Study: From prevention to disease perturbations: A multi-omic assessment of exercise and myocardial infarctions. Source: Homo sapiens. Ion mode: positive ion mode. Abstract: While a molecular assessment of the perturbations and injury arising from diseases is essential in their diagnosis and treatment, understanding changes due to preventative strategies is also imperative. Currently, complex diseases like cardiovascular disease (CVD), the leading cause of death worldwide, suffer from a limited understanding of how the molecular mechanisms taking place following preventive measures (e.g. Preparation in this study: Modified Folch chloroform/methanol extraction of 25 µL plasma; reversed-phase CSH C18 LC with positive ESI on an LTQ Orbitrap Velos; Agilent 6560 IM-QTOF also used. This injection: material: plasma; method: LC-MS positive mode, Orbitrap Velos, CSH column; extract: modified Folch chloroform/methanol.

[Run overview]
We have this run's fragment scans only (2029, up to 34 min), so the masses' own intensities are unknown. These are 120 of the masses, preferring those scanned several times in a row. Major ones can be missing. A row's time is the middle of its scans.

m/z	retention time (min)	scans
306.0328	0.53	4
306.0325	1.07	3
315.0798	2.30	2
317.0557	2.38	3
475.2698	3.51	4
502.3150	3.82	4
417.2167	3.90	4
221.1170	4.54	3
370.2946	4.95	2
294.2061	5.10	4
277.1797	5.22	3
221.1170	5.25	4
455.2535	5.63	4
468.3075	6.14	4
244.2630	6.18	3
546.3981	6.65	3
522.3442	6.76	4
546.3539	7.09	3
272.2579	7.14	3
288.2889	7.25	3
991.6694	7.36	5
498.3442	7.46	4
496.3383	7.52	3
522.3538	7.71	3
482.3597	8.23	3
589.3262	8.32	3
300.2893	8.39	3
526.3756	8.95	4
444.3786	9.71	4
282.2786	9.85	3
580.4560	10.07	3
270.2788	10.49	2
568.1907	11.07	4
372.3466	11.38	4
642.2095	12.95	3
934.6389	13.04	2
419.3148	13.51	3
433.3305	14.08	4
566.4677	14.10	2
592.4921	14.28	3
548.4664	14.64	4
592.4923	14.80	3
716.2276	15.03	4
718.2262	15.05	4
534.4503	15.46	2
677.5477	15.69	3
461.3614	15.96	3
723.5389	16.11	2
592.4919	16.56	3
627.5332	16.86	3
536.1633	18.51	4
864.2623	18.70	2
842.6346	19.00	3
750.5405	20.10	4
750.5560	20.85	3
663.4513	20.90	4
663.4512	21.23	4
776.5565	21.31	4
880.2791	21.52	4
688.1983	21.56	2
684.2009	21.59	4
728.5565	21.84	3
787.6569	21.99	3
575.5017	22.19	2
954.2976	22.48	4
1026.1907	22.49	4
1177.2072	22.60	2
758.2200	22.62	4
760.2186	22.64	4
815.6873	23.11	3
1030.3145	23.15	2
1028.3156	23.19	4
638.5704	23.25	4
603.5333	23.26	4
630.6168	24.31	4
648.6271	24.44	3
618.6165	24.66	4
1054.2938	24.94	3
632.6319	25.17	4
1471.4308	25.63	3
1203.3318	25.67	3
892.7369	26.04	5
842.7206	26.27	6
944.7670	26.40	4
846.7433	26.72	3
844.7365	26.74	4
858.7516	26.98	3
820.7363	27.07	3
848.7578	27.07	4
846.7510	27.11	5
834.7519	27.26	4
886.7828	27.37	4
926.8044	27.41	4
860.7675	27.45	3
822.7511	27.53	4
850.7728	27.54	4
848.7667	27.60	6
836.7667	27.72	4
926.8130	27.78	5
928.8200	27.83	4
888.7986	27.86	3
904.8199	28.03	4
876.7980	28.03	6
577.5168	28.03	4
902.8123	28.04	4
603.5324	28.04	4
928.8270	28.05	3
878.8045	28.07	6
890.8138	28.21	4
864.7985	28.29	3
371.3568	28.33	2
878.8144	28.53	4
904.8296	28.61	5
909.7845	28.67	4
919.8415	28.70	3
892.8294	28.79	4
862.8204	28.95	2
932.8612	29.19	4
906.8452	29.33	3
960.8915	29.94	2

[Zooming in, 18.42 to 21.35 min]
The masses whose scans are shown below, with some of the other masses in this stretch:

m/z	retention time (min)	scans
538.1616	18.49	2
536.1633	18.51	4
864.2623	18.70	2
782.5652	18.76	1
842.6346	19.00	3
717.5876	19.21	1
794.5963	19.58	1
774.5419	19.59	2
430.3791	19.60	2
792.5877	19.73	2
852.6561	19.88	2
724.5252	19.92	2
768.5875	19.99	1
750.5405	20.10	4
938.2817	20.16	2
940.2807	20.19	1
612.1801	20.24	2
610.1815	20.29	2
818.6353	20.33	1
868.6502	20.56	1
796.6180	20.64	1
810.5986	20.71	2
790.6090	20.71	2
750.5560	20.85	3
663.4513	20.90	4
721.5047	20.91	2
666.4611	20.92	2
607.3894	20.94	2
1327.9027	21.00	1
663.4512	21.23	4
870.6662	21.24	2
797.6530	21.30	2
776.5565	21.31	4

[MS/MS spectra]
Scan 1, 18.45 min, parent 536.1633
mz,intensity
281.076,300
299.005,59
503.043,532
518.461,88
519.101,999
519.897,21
Reads as siloxane background ion. A better scan would help confirm this. Estimated probability 0.93.

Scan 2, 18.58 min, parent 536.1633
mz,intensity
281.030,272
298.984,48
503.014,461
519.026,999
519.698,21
Reads as siloxane background ion. A better scan would help confirm this. Estimated probability 0.93.

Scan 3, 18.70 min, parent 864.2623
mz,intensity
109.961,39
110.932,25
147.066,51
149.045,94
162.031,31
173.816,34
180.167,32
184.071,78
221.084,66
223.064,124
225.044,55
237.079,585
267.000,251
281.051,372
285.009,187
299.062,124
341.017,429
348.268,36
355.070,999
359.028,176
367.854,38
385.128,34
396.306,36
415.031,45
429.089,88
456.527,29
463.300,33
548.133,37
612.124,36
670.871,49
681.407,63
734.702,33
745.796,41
Small ions: 149.045 C6H5N4O+, 147.066 C7H7N4+. No confident formula. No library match.

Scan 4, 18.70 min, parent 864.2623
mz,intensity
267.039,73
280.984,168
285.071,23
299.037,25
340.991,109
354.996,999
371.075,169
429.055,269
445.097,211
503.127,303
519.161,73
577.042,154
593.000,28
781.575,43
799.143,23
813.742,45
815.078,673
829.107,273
Reads as siloxane background ion. A better scan would help confirm this. Estimated probability 0.93.

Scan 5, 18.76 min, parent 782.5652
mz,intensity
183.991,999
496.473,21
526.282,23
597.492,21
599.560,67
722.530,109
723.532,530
Tentative composition C44H81NO8P+.

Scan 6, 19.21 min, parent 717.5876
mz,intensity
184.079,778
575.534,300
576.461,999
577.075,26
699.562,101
Tentative composition C40H82N2O6P+. A better scan would help confirm this.

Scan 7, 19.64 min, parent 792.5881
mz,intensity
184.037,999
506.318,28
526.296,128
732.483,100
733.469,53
Tentative composition C46H83NO7P+. Estimated probability 0.74.
Fragment ions:
184.037: C4H11NO5P+

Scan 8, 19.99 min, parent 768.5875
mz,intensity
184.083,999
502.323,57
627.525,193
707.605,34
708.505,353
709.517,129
Tentative composition C44H83NO7P+.

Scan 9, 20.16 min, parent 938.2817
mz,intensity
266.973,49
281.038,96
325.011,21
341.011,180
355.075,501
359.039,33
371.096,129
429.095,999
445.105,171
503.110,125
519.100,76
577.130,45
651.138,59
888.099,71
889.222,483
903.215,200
Reads as siloxane background ion. A better scan would help confirm this. Estimated probability 0.93.

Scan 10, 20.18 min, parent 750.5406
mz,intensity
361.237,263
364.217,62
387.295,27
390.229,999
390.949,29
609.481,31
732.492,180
The ion is C43H77NO7P+. A better scan would help confirm this.

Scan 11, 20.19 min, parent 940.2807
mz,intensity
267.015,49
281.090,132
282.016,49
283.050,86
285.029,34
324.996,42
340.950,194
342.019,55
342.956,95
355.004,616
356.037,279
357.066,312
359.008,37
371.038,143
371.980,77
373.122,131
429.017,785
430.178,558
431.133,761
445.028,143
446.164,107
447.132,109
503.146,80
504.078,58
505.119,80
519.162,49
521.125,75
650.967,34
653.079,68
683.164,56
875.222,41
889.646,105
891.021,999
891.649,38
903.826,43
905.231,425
Reads as siloxane background ion. A better scan would help confirm this. Estimated probability 0.93.

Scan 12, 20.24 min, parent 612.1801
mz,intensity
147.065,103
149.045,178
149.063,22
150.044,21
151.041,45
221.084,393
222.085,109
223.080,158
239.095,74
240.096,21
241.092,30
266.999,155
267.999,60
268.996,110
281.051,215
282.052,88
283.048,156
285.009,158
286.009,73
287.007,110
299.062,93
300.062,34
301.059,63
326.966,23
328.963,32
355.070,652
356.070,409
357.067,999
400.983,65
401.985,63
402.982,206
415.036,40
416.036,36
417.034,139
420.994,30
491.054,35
Small ions: 149.045 C5H9O5+, 147.065 C6H11O4+. No confident formula. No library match.

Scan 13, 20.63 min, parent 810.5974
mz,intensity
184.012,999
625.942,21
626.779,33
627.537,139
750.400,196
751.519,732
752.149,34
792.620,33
Tentative composition C46H85NO8P+. A better scan would help confirm this.

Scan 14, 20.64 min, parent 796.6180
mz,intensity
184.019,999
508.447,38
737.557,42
Tentative composition C46H87NO7P+. Some main peaks are unassigned, so the spectrum may be mixed.

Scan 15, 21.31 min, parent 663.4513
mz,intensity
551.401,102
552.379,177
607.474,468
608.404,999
The ion is C42H64O4P+. A better scan would help confirm this.

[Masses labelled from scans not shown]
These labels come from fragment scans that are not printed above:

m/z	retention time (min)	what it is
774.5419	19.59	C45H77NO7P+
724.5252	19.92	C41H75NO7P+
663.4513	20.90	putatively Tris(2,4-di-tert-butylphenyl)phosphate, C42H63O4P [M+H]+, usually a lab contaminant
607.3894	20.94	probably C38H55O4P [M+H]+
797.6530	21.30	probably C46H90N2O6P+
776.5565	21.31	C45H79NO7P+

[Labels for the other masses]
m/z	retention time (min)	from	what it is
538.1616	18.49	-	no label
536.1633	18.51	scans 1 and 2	probably a siloxane background ion
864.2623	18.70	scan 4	probably a siloxane background ion
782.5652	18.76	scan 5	tentatively C44H81NO8P+
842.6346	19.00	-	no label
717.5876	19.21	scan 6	tentatively C40H82N2O6P+
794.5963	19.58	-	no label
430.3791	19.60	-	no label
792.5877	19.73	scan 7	tentatively C46H83NO7P+
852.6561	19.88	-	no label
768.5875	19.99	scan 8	tentatively C44H83NO7P+
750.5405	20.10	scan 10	probably C43H77NO7P+
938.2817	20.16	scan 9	probably a siloxane background ion
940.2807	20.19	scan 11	probably a siloxane background ion
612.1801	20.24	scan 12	no label
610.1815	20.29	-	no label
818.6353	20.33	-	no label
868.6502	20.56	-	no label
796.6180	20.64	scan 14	tentatively C46H87NO7P+ (the spectrum may be mixed)
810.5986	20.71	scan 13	tentatively C46H85NO8P+
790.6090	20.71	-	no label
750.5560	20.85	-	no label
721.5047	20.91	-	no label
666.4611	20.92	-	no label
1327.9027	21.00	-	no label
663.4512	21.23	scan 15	probably C42H64O4P+
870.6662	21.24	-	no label